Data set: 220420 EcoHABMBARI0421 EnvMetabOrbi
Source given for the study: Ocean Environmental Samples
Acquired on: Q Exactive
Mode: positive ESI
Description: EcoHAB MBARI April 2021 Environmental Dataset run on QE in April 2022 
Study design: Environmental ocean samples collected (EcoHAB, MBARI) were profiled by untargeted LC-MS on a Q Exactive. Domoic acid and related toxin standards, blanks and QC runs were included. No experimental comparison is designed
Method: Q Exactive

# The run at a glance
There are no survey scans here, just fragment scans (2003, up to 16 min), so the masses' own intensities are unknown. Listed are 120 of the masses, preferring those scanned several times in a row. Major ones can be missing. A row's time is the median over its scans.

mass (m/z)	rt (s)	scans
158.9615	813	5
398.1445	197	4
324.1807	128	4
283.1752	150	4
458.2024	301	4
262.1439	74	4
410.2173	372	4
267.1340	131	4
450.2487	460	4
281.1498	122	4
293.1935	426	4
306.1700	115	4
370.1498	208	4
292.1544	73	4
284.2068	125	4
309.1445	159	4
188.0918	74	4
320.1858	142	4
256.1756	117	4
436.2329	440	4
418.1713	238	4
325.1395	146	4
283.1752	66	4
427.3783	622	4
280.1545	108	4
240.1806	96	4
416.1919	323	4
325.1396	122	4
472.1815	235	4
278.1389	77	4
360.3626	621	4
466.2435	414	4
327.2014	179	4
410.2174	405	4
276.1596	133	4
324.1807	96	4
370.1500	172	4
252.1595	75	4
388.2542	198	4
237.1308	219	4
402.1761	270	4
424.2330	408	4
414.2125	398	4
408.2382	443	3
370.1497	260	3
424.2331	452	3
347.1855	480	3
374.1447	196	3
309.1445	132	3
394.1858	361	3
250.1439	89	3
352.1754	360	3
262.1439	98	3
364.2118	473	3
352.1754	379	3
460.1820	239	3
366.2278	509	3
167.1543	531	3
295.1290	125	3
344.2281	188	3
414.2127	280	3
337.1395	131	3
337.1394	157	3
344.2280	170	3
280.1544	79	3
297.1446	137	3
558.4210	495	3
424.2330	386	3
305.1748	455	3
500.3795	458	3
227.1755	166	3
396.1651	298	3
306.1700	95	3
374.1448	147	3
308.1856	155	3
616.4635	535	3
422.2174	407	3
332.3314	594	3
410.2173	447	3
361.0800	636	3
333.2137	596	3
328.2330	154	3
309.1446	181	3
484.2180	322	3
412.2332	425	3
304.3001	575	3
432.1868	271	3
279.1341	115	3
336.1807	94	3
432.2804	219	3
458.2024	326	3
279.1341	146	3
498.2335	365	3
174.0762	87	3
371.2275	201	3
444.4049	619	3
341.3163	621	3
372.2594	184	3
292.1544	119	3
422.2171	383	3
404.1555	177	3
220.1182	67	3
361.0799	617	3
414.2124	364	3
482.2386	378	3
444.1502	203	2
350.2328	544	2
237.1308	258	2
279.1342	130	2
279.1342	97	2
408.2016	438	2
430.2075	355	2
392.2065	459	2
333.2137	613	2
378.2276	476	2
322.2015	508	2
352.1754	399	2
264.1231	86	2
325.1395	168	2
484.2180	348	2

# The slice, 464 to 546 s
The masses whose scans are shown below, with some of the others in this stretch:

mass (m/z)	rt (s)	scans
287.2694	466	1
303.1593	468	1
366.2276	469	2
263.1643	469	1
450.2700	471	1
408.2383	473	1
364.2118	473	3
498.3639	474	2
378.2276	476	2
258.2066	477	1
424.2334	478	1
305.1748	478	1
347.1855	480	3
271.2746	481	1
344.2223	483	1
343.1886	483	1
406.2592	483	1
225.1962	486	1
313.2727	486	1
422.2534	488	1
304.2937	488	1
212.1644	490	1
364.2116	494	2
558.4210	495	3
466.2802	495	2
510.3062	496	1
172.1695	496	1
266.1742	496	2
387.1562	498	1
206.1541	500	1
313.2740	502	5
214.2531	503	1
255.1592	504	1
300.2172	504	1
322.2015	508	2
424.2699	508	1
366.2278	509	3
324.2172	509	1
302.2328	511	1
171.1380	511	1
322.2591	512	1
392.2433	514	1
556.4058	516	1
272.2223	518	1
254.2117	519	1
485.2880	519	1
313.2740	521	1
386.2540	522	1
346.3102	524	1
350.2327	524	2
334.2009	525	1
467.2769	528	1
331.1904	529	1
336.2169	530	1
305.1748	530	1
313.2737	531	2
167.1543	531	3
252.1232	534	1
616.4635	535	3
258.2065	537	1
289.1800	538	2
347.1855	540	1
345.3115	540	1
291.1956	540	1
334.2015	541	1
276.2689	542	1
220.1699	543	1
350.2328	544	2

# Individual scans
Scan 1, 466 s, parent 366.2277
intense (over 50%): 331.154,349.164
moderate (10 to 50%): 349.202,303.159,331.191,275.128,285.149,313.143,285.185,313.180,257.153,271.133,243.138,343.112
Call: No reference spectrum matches. Formula: undetermined. Losses from the precursor: NH3 to 349.202, H2O + NH3 to 331.191.

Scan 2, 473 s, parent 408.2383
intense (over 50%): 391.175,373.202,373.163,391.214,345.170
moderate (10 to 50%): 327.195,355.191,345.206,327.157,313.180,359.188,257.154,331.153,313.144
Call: Ion C22H34NO6+, likely [M+NH4]+ of C22H30O6; structure open. (p = 0.96).
Peak assignments: 373.202 C22H29O5+ loss of H2O + NH3; 355.191 C22H27O4+ loss of 2 H2O + NH3; 345.206 C21H29O4+ loss of CH5NO2; 345.170 C20H25O5+; 313.180 C20H25O3+; 313.144 C19H21O4+; 257.154 C17H21O2+

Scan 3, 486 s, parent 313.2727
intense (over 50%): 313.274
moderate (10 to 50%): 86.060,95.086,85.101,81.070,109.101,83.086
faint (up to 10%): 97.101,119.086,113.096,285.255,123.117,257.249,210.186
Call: Ion formula probably C19H37O3+. A better scan would help confirm this. (p = 0.76).
Peak assignments: 313.274 C19H37O3+ precursor; 257.249 C16H33O2+ loss of C3H4O; 123.117 C9H15+; 119.086 C9H11+; 113.096 C7H13O+; 109.101 C8H13+; 97.101 C7H13+; 95.086 C7H11+; 85.101 C6H13+; 83.086 C6H11+; 81.070 C6H9+

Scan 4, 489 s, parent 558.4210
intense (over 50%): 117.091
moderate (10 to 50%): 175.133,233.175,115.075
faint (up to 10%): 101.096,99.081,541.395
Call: [M+NH4]+ of C27H56O10; best candidate, uncertain: PPG (9), CC(O)COC(C)COC(C)COC(C)COC(C)COC(C)COC(C)COC(C)COC(C)CO. (p = 0.67).
Possible structures for C27H56O10 [M+NH4]+ (probability): PPG (9), CC(O)COC(C)COC(C)COC(C)COC(C)COC(C)COC(C)COC(C)COC(C)CO: 0.67; other: 0.33
Peak assignments: 233.175 C12H25O4+; 175.133 C9H19O3+; 117.091 C6H13O2+; 115.075 C6H11O2+; 101.096 C6H13O+; 99.081 C6H11O+

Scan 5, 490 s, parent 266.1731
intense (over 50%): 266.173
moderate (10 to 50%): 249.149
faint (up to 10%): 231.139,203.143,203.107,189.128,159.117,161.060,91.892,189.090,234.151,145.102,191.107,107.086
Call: Ion formula C13H25NNaO3+; adduct and structure open. This ion alone may not settle the call.

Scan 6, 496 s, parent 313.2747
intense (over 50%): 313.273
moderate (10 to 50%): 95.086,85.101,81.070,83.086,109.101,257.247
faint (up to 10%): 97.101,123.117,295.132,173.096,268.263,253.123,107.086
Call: Probably MG 16:0, C19H38O4, as [M+H-H2O]+. (p = 0.72).
Peak assignments: 313.273 C19H37O3+ precursor; 257.247 C16H33O2+ loss of C3H4O; 123.117 C9H15+; 109.101 C8H13+; 107.086 C8H11+; 97.101 C7H13+; 95.086 C7H11+; 85.101 C6H13+; 83.086 C6H11+; 81.070 C6H9+

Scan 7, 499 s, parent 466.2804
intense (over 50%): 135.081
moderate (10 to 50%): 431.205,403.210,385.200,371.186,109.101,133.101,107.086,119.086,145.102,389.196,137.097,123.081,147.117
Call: Ion formula probably C25H40NO7+. (p = 0.62).
Peak assignments: 389.196 C22H29O6+; 371.186 C22H27O5+; 147.117 C11H15+; 145.102 C11H13+; 137.097 C9H13O+; 135.081 C9H11O+; 133.101 C10H13+; 123.081 C8H11O+; 119.086 C9H11+; 109.101 C8H13+; 107.086 C8H11+

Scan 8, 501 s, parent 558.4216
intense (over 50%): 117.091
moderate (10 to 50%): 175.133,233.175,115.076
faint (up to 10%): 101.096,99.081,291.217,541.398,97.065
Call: [M+NH4]+ of C27H56O10; best candidate, uncertain: PPG (9), CC(O)COC(C)COC(C)COC(C)COC(C)COC(C)COC(C)COC(C)COC(C)CO. (p = 0.67). Likely class: Organooxygen compounds.
Possible structures for C27H56O10 [M+NH4]+ (probability): PPG (9), CC(O)COC(C)COC(C)COC(C)COC(C)COC(C)COC(C)COC(C)COC(C)CO: 0.67; other: 0.33
Peak assignments: 233.175 C12H25O4+; 175.133 C9H19O3+; 117.091 C6H13O2+; 115.076 C6H11O2+; 101.096 C6H13O+; 99.081 C6H11O+

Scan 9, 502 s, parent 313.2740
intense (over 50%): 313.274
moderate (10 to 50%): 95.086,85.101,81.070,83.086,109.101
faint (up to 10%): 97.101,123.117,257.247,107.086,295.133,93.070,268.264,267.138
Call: Probably MG 16:0, C19H38O4, as [M+H-H2O]+. (p = 0.71).
Peak assignments: 313.274 C19H37O3+ precursor; 123.117 C9H15+; 109.101 C8H13+; 107.086 C8H11+; 97.101 C7H13+; 95.086 C7H11+; 93.070 C7H9+; 85.101 C6H13+; 83.086 C6H11+; 81.070 C6H9+

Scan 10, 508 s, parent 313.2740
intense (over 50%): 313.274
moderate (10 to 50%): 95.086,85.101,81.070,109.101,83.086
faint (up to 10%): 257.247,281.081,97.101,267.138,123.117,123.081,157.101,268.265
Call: Probably MG 16:0, C19H38O4, as [M+H-H2O]+. (p = 0.70).
Peak assignments: 313.274 C19H37O3+ precursor; 257.247 C16H33O2+ loss of C3H4O; 123.117 C9H15+; 123.081 C8H11O+; 109.101 C8H13+; 97.101 C7H13+; 95.086 C7H11+; 85.101 C6H13+; 83.086 C6H11+; 81.070 C6H9+

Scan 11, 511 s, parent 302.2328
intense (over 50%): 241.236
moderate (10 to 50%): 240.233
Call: Ion formula probably C16H32NO4+. A better scan would help confirm this. Some main peaks are unassigned, so the spectrum may be mixed.

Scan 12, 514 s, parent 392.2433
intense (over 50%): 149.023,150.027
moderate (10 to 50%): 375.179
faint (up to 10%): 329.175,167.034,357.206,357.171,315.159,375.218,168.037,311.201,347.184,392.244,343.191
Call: Ion formula probably C22H34NO5+. (p = 0.55).
Peak assignments: 392.244 C22H34NO5+ precursor; 357.206 C22H29O4+ loss of H2O + NH3; 329.175 C20H25O4+; 315.159 C19H23O4+; 311.201 C21H27O2+; 167.034 C8H7O4+; 149.023 C8H5O3+

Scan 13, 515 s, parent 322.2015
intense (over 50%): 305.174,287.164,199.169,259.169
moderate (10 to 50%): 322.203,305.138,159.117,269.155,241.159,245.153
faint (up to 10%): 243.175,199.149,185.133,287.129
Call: Ion C18H28NO4+, likely [M+NH4]+ of C18H24O4; structure open. (p = 0.94).
Possible structures for C18H24O4 [M+NH4]+ (probability): C=C1CCC(C2CC(=O)OC2=O)C(=O)CCC2C1CC2(C)C: 0.11; CC(C)=C1C(=O)OC2CCC3C(=C(C)C)C(=O)OC3CCC12: 0.04; other: 0.85
Peak assignments: 322.203 C18H28NO4+ precursor; 287.164 C18H23O3+ loss of H2O + NH3; 269.155 C18H21O2+ loss of 2 H2O + NH3; 259.169 C17H23O2+ loss of CH5NO2; 245.153 C16H21O2+ loss of C2H7NO2; 243.175 C17H23O+ loss of CH5NO3; 241.159 C17H21O+; 199.169 C12H23O2+; 199.149 C15H19+; 185.133 C14H17+; 159.117 C12H15+

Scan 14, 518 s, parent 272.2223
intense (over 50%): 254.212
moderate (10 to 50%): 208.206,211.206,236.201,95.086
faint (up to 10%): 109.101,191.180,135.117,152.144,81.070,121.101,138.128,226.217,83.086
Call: Ion C15H30NO3+, likely [M+H]+ of C15H29NO3; structure open. (p = 0.98).
Possible structures for C15H29NO3 [M+H]+ (probability): 15-amino-15-oxopentadecanoic acid, NC(=O)CCCCCCCCCCCCCC(=O)O (in silico): 0.16; other: 0.84
Peak assignments: 254.212 C15H28NO2+ loss of H2O; 236.201 C15H26NO+ loss of 2 H2O; 226.217 C14H28NO+ loss of CH2O2; 211.206 C14H27O+ loss of CH3NO2; 208.206 C14H26N+ loss of CH2O2 + H2O; 191.180 C14H23+; 152.144 C10H18N+; 138.128 C9H16N+; 135.117 C10H15+; 121.101 C9H13+; 109.101 C8H13+; 95.086 C7H11+; 83.086 C6H11+; 81.070 C6H9+

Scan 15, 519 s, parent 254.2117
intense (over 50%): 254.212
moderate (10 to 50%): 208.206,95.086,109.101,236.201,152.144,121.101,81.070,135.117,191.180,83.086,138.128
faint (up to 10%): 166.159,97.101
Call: Comes out with scan 14, and together they fit one molecule, C15H29NO3, as [M+H]+ there and [M+H-H2O]+ here. That would make the ion C15H28NO2+.
Peak assignments: 254.212 C15H28NO2+ precursor; 236.201 C15H26NO+ loss of H2O; 208.206 C14H26N+ loss of CH2O2; 191.180 C14H23+ loss of CH5NO2; 166.159 C11H20N+ loss of C4H8O2; 152.144 C10H18N+; 138.128 C9H16N+; 135.117 C10H15+; 121.101 C9H13+; 109.101 C8H13+; 97.101 C7H13+; 95.086 C7H11+; 83.086 C6H11+; 81.070 C6H9+

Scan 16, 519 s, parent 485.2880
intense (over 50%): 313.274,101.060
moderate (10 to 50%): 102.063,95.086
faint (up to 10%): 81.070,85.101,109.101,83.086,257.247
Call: Probably LPG 16:0, C22H45O9P, as [M+H]+. (p = 0.82).
Peak assignments: 313.274 C19H37O3+; 109.101 C8H13+; 101.060 C5H9O2+; 95.086 C7H11+; 85.101 C6H13+; 83.086 C6H11+; 81.070 C6H9+

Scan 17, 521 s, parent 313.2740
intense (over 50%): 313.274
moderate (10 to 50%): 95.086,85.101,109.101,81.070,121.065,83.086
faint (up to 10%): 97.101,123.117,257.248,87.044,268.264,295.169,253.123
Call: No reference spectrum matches. Formula: undetermined. Fragments with one fitting formula: 123.117 C9H15+, 109.101 C8H13+, 97.101 C7H13+, 95.086 C7H11+, 87.044 C4H7O2+, 85.101 C6H13+, 83.086 C6H11+, 81.070 C6H9+.

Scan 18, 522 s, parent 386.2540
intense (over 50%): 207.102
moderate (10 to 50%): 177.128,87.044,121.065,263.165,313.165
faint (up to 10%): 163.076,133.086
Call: Likely Cc1cc(CCC(=O)OCCOCCOCCO)cc(C(C)(C)C)c1O (C20H32O6, [M+NH4]+). (p = 0.80).
Possible structures for C20H32O6 [M+NH4]+ (probability): Cc1cc(CCC(=O)OCCOCCOCCO)cc(C(C)(C)C)c1O: 0.80; other: 0.20
Peak assignments: 313.165 C16H25O6+ (piece *c1cc(CCC(=O)OCCOCCOCCO)cc(C)c1O); 207.102 C12H15O3+; 177.128 C12H17O+ (piece *Cc1cc(C)c(O)c(C(C)(C)C)c1); 163.076 C10H11O2+; 121.065 C8H9O+; 87.044 C4H7O2+

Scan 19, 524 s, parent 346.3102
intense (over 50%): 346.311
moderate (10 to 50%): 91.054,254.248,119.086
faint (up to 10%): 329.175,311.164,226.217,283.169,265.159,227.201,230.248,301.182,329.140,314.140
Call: [M]+ of C23H40NO; a weak lead is CC(=O)CCCCCCCCCCCC[N+](C)(C)Cc1ccccc1 or something close to it. (p = 0.61).
Peak assignments: 346.311 C23H40NO+ precursor; 254.248 C16H32NO+ loss of C7H8; 230.248 C14H32NO+; 226.217 C14H28NO+; 119.086 C9H11+; 91.054 C7H7+

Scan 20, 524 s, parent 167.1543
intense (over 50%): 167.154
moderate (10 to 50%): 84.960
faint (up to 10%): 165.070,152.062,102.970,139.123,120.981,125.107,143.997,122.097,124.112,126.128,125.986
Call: Ion formula probably C10H19N2+. This spectrum alone may not be enough to confirm it.

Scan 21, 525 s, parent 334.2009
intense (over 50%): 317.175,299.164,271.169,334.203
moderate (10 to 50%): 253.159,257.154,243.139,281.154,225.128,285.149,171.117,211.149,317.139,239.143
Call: Ion C19H28NO4+, likely [M+NH4]+ of C19H24O4; structure open. (p = 0.98).
Peak assignments: 334.203 C19H28NO4+ precursor; 317.175 C19H25O4+ loss of NH3; 299.164 C19H23O3+ loss of H2O + NH3; 285.149 C18H21O3+; 281.154 C19H21O2+ loss of 2 H2O + NH3; 271.169 C18H23O2+ loss of CH5NO2; 257.154 C17H21O2+ loss of C2H7NO2; 253.159 C18H21O+; 243.139 C16H19O2+ loss of C3H9NO2; 239.143 C17H19O+; 225.128 C16H17O+; 211.149 C16H19+; 171.117 C13H15+

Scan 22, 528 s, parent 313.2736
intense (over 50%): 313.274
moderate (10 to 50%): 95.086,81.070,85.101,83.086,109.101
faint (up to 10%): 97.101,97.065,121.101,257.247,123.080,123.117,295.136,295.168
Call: Probably MG 16:0, C19H38O4, as [M+H-H2O]+. (p = 0.80).
Peak assignments: 313.274 C19H37O3+ precursor; 257.247 C16H33O2+ loss of C3H4O; 123.117 C9H15+; 123.080 C8H11O+; 121.101 C9H13+; 109.101 C8H13+; 97.101 C7H13+; 97.065 C6H9O+; 95.086 C7H11+; 85.101 C6H13+; 83.086 C6H11+; 81.070 C6H9+

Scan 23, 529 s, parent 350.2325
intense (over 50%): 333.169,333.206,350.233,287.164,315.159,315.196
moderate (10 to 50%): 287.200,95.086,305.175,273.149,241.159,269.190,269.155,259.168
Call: Ion C20H32NO4+, likely [M+NH4]+ of C20H28O4; structure open. (p = 0.81).
Peak assignments: 350.233 C20H32NO4+ precursor; 333.206 C20H29O4+ loss of NH3; 315.196 C20H27O3+ loss of H2O + NH3; 305.175 C18H25O4+ loss of C2H7N; 287.200 C19H27O2+ loss of CH5NO2; 287.164 C18H23O3+; 273.149 C17H21O3+; 269.190 C19H25O+; 269.155 C18H21O2+; 241.159 C17H21O+; 95.086 C7H11+

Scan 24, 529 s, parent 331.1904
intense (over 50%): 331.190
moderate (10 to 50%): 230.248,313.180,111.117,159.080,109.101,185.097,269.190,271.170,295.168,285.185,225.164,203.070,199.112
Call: Ion formula C20H27O4+; adduct and structure open. (p = 1.00).
Peak assignments: 331.190 C20H27O4+ precursor; 313.180 C20H25O3+ loss of H2O; 285.185 C19H25O2+ loss of CH2O2; 271.170 C18H23O2+ loss of C2H4O2; 269.190 C19H25O+ loss of CH2O3; 225.164 C17H21+; 203.070 C12H11O3+; 199.112 C14H15O+; 185.097 C13H13O+; 159.080 C11H11O+; 111.117 C8H15+; 109.101 C8H13+

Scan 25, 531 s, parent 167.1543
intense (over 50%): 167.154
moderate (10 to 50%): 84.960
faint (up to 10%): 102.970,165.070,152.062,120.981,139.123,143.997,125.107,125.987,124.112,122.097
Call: Ion formula probably C10H19N2+. This spectrum alone may not be enough to confirm it.

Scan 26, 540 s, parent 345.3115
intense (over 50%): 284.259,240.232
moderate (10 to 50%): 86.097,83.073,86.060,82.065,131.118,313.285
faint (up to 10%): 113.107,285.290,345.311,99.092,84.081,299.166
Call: Ion formula probably C19H41N2O3+. (p = 0.54).
Peak assignments: 345.311 C19H41N2O3+ precursor; 313.285 C18H37N2O2+ loss of CH4O; 285.290 C17H37N2O+ loss of C2H4O2; 284.259 C17H34NO2+ loss of C2H7NO; 240.232 C15H30NO+; 131.118 C6H15N2O+; 113.107 C6H13N2+; 99.092 C5H11N2+; 86.097 C5H12N+; 86.060 C4H8NO+; 84.081 C5H10N+; 82.065 C5H8N+

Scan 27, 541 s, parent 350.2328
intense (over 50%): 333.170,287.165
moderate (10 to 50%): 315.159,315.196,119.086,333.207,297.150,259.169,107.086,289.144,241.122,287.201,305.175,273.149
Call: Ion C20H32NO4+, likely [M+NH4]+ of C20H28O4; structure open. (p = 0.79).
Peak assignments: 333.207 C20H29O4+ loss of NH3; 315.196 C20H27O3+ loss of H2O + NH3; 305.175 C18H25O4+ loss of C2H7N; 287.201 C19H27O2+ loss of CH5NO2; 287.165 C18H23O3+; 273.149 C17H21O3+; 259.169 C17H23O2+ loss of C3H9NO2; 119.086 C9H11+; 107.086 C8H11+

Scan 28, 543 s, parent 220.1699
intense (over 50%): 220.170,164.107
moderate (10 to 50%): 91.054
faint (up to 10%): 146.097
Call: Ion C14H22NO+, likely [M+H]+ of C14H21NO; structure open. (p = 0.83).
Peak assignments: 220.170 C14H22NO+ precursor; 164.107 C10H14NO+ loss of C4H8; 146.097 C10H12N+ loss of C4H10O; 91.054 C7H7+

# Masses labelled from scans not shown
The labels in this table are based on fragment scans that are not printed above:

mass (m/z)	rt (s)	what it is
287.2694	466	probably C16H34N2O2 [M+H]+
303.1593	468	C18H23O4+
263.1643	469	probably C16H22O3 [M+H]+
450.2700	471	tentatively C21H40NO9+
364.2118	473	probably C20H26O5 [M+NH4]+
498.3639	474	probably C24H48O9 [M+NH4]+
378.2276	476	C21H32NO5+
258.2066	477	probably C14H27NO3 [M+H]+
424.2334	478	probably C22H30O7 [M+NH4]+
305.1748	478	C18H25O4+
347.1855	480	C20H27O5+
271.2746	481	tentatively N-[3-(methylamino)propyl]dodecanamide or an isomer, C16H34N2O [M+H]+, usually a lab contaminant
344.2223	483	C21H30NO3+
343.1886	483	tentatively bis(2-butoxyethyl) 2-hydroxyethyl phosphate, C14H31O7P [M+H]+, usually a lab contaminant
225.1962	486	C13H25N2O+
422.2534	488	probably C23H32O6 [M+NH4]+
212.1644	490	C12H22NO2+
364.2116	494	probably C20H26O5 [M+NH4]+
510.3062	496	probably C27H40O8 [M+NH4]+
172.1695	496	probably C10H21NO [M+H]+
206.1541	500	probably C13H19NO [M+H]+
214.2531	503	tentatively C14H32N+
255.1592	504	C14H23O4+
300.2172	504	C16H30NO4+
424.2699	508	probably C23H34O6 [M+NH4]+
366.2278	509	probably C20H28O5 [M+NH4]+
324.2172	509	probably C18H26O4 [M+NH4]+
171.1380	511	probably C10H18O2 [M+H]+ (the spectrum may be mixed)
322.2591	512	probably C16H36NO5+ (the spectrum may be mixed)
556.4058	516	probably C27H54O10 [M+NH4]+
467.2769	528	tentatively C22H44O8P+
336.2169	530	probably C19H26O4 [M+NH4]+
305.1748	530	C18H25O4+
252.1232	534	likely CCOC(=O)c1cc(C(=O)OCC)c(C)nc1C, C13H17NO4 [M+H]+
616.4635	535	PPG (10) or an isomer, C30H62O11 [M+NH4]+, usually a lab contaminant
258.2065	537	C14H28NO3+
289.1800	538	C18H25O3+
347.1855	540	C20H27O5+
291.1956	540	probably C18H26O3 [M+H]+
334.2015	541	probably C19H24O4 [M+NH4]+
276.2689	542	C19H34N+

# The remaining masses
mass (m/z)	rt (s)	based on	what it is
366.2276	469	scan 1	no label
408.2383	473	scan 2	probably C22H30O6 [M+NH4]+
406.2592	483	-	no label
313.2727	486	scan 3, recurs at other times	tentatively C19H37O3+ (perhaps background, or a peak's tail)
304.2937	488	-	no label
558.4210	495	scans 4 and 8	tentatively PPG (9), C27H56O10 [M+NH4]+, usually a lab contaminant
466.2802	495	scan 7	tentatively C25H40NO7+
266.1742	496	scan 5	probably C13H25NNaO3+
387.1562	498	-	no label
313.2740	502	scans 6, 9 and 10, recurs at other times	likely MG 16:0, C19H38O4 [M+H-H2O]+ (perhaps background, or a peak's tail)
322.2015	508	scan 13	probably C18H24O4 [M+NH4]+
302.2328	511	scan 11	tentatively C16H32NO4+ (the spectrum may be mixed)
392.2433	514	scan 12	tentatively C22H34NO5+
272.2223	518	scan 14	probably C15H29NO3 [M+H]+
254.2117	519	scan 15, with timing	probably [M+H-H2O]+ of the molecule that gives 272.2223 (C15H29NO3)
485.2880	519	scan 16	likely LPG 16:0, C22H45O9P [M+H]+
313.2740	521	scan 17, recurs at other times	no label (perhaps background, or a peak's tail)
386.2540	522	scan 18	likely Cc1cc(CCC(=O)OCCOCCOCCO)cc(C(C)(C)C)c1O, C20H32O6 [M+NH4]+, usually a lab contaminant
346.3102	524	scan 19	tentatively CC(=O)CCCCCCCCCCCC[N+](C)(C)Cc1ccccc1 or an isomer, C23H40NO [M]+, usually a lab contaminant
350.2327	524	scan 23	probably C20H28O4 [M+NH4]+
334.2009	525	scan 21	probably C19H24O4 [M+NH4]+
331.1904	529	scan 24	C20H27O4+
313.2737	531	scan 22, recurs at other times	likely MG 16:0, C19H38O4 [M+H-H2O]+ (perhaps background, or a peak's tail)
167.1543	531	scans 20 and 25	tentatively C10H19N2+
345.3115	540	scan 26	tentatively C19H41N2O3+
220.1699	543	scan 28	probably C14H21NO [M+H]+
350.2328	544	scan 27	probably C20H28O4 [M+NH4]+

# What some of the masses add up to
- At 518 s, 2 masses probably come from one molecule, C15H29NO3: 272.2223 [M+H]+ and 254.2117 [M+H-H2O]+.